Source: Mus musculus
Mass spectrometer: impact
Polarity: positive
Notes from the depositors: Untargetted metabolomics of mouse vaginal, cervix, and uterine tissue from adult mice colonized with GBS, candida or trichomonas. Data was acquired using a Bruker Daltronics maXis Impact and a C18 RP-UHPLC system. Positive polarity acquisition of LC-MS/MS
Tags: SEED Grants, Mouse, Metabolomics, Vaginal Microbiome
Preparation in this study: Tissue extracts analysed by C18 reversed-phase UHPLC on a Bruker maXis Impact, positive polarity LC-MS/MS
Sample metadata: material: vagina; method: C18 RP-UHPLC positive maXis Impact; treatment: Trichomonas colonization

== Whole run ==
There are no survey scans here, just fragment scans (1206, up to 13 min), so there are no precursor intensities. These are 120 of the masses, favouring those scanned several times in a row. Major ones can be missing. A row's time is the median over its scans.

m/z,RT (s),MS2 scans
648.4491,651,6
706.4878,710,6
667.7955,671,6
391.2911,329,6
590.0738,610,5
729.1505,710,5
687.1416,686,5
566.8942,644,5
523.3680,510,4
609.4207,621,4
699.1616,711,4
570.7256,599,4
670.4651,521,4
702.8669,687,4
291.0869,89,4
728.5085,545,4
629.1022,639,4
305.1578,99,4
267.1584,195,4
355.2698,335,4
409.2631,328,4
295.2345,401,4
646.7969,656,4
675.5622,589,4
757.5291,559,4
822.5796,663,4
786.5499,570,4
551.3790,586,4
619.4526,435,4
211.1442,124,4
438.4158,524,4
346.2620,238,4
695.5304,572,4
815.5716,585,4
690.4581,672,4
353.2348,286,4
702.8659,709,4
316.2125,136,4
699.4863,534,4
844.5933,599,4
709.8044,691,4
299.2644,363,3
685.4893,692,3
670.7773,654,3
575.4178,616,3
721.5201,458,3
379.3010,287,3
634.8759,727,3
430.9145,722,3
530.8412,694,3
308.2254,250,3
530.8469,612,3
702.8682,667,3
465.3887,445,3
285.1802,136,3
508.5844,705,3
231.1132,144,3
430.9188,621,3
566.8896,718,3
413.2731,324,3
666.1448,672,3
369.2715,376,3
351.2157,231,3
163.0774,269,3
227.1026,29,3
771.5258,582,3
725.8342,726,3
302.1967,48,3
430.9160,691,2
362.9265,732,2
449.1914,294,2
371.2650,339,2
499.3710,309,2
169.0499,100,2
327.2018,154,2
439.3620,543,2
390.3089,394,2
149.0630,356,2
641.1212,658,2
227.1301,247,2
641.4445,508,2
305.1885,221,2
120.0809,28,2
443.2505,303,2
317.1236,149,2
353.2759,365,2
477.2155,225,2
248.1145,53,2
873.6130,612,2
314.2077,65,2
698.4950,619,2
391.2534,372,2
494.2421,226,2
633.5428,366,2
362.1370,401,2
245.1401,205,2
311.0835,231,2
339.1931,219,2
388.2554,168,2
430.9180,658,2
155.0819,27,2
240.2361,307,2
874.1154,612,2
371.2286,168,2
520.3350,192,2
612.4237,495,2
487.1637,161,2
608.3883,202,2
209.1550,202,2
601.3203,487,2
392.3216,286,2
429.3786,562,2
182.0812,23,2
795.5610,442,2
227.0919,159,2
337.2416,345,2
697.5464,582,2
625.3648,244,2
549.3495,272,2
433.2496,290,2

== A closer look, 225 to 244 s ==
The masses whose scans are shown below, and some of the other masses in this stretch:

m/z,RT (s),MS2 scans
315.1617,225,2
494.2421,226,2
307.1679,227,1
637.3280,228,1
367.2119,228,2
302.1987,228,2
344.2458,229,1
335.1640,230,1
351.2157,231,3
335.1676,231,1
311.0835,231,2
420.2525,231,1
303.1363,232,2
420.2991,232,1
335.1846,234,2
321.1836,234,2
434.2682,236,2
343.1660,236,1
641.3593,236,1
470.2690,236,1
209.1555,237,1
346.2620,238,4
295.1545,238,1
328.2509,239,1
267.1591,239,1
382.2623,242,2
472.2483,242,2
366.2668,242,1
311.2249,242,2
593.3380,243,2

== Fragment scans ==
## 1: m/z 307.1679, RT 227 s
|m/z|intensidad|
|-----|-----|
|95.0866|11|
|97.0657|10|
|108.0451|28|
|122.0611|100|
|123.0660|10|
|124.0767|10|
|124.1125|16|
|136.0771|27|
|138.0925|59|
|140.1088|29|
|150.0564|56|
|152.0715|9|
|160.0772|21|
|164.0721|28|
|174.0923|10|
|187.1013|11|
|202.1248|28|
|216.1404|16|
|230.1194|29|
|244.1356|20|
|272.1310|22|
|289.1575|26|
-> Neutral losses: H2O to 289.1575, H2O + NH3 to 272.1310. Low-mass fragments fit 152.0715 C8H10NO2+, 124.1125 C8H14N+, 108.0451 C6H6NO+, 97.0657 C6H9O+.

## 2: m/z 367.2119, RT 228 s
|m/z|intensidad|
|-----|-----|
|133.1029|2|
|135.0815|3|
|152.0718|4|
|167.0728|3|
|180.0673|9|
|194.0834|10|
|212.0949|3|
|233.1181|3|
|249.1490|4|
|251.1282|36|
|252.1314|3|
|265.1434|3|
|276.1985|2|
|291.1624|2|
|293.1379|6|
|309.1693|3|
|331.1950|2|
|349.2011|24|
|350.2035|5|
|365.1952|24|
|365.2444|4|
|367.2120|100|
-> Formula candidates: C20H31O6+ 0.94. Top candidate: [M+H]+ of C20H30O6. If C20H31O6+: fragments: 349.2011 C20H29O5+, 309.1693 C17H25O5+, 293.1379 C16H21O5+, 265.1434 C15H21O4+, 251.1282 C14H19O4+, 249.1490 C15H21O3+, 233.1181 C14H17O3+, 135.0815 C9H11O+. Neutral losses: H2O to 349.2011.

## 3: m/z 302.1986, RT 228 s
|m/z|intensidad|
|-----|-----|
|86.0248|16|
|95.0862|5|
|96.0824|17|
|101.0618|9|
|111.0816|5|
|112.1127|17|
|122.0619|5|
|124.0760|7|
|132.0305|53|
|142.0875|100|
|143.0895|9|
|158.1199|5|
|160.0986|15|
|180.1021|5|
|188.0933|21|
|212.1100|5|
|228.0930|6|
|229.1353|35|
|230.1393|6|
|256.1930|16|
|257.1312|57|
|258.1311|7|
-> Neutral losses: CH2O2 to 256.1930. Low-mass fragments fit 124.0760 C7H10NO+, 112.1127 C7H14N+.

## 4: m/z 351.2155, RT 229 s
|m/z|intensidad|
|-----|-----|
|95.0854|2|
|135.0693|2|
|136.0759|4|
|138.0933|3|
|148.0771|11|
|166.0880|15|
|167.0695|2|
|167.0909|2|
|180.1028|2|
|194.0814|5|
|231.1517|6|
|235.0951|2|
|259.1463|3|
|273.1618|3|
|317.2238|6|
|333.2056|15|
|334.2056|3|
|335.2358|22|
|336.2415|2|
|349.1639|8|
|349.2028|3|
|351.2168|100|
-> Best ion formula, uncertain: C20H31O5+. This scan alone may not settle the call.

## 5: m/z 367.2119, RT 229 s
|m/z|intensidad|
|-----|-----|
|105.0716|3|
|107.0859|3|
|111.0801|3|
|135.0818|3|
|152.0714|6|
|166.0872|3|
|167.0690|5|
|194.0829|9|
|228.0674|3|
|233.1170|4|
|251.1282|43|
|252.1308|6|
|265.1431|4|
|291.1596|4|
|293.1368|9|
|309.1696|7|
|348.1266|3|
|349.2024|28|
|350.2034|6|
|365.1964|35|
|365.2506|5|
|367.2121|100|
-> Formula candidates: C20H31O6+ 0.94. Top candidate: [M+H]+ of C20H30O6. If C20H31O6+: fragments: 349.2024 C20H29O5+, 309.1696 C17H25O5+, 291.1596 C17H23O4+, 265.1431 C15H21O4+, 251.1282 C14H19O4+, 233.1170 C14H17O3+, 111.0801 C7H11O+, 107.0859 C8H11+.

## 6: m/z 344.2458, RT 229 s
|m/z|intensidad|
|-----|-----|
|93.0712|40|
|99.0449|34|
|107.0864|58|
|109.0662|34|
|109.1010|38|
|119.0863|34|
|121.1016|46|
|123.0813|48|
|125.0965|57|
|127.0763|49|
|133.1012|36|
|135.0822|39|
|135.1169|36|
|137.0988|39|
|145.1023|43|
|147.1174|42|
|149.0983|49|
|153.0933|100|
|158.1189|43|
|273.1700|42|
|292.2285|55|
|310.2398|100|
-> Low-mass fragments fit 135.1169 C10H15+, 133.1012 C10H13+, 127.0763 C7H11O2+, 125.0965 C8H13O+, 123.0813 C8H11O+, 121.1016 C9H13+, 119.0863 C9H11+, 109.1010 C8H13+, 107.0864 C8H11+, 99.0449 C5H7O2+.

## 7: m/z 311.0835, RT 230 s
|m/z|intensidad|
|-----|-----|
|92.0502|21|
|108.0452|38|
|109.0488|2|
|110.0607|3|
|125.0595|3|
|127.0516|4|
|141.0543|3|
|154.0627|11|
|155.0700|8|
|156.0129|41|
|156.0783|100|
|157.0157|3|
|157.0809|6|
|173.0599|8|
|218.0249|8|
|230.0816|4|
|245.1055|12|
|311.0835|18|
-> Likely Sulfadimethoxine, COc1cc(NS(=O)(=O)c2ccc(N)cc2)nc(OC)n1 (C12H14N4O4S, [M+H]+). Confidence 0.79. Class: Benzene and substituted derivatives.
Candidates for C12H14N4O4S [M+H]+, with the chance of each: Sulfadimethoxine, COc1cc(NS(=O)(=O)c2ccc(N)cc2)nc(OC)n1 (79%); sulphamoprine, COc1cc(OC)nc(NS(=O)(=O)c2ccc(N)cc2)n1 (9%); Sulfadoxine, COc1ncnc(NS(=O)(=O)c2ccc(N)cc2)c1OC (5%); other (7%)
Fragment ions: m/z 311.0835 C12H15N4O4S+ (precursor); m/z 155.0700 C8H11O3+; m/z 154.0627 C8H10O3+•; m/z 108.0452 C6H6NO+; m/z 92.0502 C6H6N+

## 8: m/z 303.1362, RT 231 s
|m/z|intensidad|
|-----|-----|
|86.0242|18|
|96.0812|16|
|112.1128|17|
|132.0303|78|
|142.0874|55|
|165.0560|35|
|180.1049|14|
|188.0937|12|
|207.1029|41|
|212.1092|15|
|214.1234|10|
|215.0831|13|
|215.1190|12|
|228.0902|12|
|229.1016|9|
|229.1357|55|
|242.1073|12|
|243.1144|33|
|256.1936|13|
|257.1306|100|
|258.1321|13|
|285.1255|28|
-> Neutral losses: H2O to 285.1255, CH2O2 to 257.1306, C2H4O2 to 243.1144, C2H2O3 to 229.1357. Low-mass fragments fit 112.1128 C7H14N+, 96.0812 C6H10N+, 86.0242 C3H4NO2+.

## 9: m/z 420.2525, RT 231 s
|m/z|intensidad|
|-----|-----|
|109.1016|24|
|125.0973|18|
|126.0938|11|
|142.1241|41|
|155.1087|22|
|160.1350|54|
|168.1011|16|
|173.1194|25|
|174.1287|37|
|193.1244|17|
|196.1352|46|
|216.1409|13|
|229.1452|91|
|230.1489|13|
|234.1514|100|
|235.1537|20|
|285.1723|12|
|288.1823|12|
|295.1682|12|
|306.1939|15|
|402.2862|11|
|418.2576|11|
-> Low-mass fragments fit 174.1287 C12H16N+, 109.1016 C8H13+.

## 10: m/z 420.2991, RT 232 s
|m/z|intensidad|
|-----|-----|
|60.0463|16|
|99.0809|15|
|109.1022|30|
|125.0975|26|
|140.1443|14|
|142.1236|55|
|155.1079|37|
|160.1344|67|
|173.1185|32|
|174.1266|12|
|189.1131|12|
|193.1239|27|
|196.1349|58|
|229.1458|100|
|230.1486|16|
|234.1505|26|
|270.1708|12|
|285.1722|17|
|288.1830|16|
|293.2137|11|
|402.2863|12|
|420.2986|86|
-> Low-mass fragments fit 142.1236 C8H16NO+, 140.1443 C9H18N+, 99.0809 C6H11O+.

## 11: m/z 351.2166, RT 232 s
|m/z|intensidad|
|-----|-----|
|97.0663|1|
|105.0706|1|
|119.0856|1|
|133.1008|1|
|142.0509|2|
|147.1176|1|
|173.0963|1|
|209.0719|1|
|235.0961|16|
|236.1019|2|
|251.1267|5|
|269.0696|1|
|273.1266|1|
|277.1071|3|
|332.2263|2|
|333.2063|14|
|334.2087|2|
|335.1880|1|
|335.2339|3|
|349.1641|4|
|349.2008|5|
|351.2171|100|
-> Ion formula C20H31O5+; adduct and structure open. Confidence 0.97.
Fragment ions: m/z 351.2171 C20H31O5+ (precursor); m/z 333.2063 C20H29O4+; m/z 235.0961 C13H15O4+; m/z 173.0963 C12H13O+; m/z 147.1176 C11H15+; m/z 133.1008 C10H13+; m/z 119.0856 C9H11+; m/z 105.0706 C8H9+

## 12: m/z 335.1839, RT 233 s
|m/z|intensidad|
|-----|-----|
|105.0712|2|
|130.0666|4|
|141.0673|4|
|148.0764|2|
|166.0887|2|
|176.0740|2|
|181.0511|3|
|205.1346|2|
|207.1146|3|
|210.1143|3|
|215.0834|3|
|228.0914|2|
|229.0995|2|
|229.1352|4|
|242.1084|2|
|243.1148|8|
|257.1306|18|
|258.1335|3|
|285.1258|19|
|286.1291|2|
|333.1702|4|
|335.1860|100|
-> Unknown.

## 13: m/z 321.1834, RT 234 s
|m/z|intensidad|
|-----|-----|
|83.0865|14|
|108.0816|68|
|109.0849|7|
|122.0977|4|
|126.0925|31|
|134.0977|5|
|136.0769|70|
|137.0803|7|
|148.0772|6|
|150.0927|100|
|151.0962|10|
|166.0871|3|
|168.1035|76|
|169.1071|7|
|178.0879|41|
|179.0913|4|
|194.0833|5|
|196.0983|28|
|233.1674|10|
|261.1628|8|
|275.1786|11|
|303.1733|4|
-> Neutral losses: CH2O2 to 275.1786. Low-mass fragments fit 108.0816 C7H10N+.

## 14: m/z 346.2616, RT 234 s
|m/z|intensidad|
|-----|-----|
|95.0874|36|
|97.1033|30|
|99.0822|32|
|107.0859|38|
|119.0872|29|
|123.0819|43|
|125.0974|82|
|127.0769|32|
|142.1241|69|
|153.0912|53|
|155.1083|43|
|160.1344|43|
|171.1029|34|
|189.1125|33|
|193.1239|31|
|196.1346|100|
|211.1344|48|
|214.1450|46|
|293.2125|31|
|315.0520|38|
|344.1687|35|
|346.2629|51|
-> Low-mass fragments fit 107.0859 C8H11+.

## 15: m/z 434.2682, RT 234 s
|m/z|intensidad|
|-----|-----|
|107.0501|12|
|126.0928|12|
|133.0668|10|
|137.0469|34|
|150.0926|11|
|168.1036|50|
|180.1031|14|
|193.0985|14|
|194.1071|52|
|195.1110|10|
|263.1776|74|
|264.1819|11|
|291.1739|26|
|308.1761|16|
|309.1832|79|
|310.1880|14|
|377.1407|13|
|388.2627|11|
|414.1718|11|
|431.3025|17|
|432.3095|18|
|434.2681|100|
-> Neutral losses: CH2O2 to 388.2627. Low-mass fragments fit 107.0501 C7H7O+.

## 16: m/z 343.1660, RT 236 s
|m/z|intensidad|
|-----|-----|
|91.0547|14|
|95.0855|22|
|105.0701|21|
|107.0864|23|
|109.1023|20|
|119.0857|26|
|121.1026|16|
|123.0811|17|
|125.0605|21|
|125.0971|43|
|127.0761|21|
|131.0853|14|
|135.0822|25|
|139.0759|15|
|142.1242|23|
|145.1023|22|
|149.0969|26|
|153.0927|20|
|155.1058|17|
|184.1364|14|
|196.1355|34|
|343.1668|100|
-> Best ion formula, uncertain: C19H23N2O4+. Confidence 0.56.
Candidates for C19H22N2O4 [M+H]+, with the chance of each: Cc1ccc(C(C)C)c(OCC(=O)Nc2ccc(C)cc2[N+](=O)[O-])c1 (5%); CCc1ccc(C2CC(C)CCN2C(=O)c2cccc(C(=O)O)n2)o1 (4%); COc1ccccc1CC(N)=NOC(=O)COc1cccc(C)c1C (3%); CCc1ccc(C2CC(C)CCN2C(=O)c2ccc(C(=O)O)nc2)o1 (3%); other (85%)
Fragment ions: m/z 343.1668 C19H23N2O4+ (precursor); m/z 149.0969 C10H13O+; m/z 145.1023 C11H13+; m/z 139.0759 C8H11O2+; m/z 131.0853 C10H11+; m/z 127.0761 C7H11O2+; m/z 125.0971 C8H13O+; m/z 125.0605 C7H9O2+; m/z 123.0811 C8H11O+; m/z 119.0857 C9H11+; m/z 109.1023 C8H13+; m/z 107.0864 C8H11+; m/z 105.0701 C8H9+; m/z 95.0855 C7H11+; m/z 91.0547 C7H7+

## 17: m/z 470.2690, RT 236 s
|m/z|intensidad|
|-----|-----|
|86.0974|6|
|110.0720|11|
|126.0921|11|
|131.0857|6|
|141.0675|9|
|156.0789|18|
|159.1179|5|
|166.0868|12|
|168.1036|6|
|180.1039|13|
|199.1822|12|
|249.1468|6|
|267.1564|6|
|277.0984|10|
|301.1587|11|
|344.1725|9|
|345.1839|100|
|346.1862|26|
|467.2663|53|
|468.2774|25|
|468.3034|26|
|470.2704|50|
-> Low-mass fragments fit 131.0857 C10H11+, 126.0921 C7H12NO+.

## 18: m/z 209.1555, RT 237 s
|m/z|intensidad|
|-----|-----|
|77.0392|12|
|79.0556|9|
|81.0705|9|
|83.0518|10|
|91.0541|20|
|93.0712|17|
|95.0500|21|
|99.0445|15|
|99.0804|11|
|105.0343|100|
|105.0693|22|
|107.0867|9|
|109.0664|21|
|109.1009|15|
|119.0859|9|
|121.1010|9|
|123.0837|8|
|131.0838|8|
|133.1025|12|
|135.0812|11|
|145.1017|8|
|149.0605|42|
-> Low-mass fragments fit 135.0812 C9H11O+, 119.0859 C9H11+, 99.0445 C5H7O2+, 95.0500 C6H7O+, 91.0541 C7H7+, 81.0705 C6H9+, 77.0392 C6H5+. Possible markers: 91.0541 (benzyl or tropylium).

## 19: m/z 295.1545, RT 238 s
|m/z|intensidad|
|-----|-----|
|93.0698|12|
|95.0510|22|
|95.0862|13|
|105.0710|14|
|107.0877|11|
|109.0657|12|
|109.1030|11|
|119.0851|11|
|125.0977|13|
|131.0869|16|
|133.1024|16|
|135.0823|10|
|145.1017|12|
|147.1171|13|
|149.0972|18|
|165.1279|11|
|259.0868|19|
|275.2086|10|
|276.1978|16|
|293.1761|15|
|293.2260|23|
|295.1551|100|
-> C16H23O5+; most likely C16H22O5 as [M+H]+. No structure assigned.

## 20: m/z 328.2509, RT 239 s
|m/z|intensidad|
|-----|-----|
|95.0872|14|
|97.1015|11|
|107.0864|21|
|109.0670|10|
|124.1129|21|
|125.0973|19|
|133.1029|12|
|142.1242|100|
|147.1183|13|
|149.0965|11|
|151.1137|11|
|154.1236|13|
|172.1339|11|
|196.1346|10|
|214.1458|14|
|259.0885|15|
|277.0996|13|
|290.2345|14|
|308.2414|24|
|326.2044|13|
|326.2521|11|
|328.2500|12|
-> Low-mass fragments fit 154.1236 C9H16NO+, 124.1129 C8H14N+, 107.0864 C8H11+, 97.1015 C7H13+.

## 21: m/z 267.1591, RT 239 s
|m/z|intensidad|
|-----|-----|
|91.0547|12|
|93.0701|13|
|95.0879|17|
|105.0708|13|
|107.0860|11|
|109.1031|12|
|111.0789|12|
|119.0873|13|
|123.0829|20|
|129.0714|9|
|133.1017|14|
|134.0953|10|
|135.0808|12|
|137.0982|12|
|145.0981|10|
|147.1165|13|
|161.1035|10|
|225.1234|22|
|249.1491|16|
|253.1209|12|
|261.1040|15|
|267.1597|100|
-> Best ion formula, uncertain: C15H23O4+.

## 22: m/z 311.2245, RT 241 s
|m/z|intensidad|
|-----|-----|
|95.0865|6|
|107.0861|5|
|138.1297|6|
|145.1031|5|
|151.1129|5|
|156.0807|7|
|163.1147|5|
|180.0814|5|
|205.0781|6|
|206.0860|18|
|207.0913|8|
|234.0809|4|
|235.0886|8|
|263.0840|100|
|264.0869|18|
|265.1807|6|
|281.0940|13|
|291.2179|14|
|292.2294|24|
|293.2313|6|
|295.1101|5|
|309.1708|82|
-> Neutral losses: HF to 291.2179. Low-mass fragments fit 156.0807 C11H10N+.

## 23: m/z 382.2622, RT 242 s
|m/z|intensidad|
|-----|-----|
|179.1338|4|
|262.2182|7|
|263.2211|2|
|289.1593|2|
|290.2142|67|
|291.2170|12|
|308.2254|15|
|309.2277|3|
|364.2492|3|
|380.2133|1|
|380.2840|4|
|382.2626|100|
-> Formula candidates: C18H40NO5S+ 0.25.

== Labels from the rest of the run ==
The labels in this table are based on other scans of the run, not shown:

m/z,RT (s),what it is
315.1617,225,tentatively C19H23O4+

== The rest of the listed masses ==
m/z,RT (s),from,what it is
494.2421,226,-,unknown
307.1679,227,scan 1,unknown
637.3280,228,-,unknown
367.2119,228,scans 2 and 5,unknown
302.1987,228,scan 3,unknown
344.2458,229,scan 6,unknown
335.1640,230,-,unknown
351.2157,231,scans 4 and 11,tentatively C20H31O5+
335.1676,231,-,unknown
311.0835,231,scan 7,"likely Sulfadimethoxine, C12H14N4O4S [M+H]+, often an added standard"
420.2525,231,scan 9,unknown
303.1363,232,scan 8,unknown
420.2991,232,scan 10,unknown
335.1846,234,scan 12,unknown
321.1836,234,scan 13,unknown
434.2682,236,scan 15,unknown
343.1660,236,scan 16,tentatively C19H23N2O4+
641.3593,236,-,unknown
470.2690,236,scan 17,unknown
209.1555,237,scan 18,unknown
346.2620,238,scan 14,unknown
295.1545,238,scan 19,probably C16H22O5 [M+H]+
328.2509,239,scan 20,unknown
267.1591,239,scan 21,tentatively C15H23O4+
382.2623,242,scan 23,unknown
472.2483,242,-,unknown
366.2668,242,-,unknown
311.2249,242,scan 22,unknown
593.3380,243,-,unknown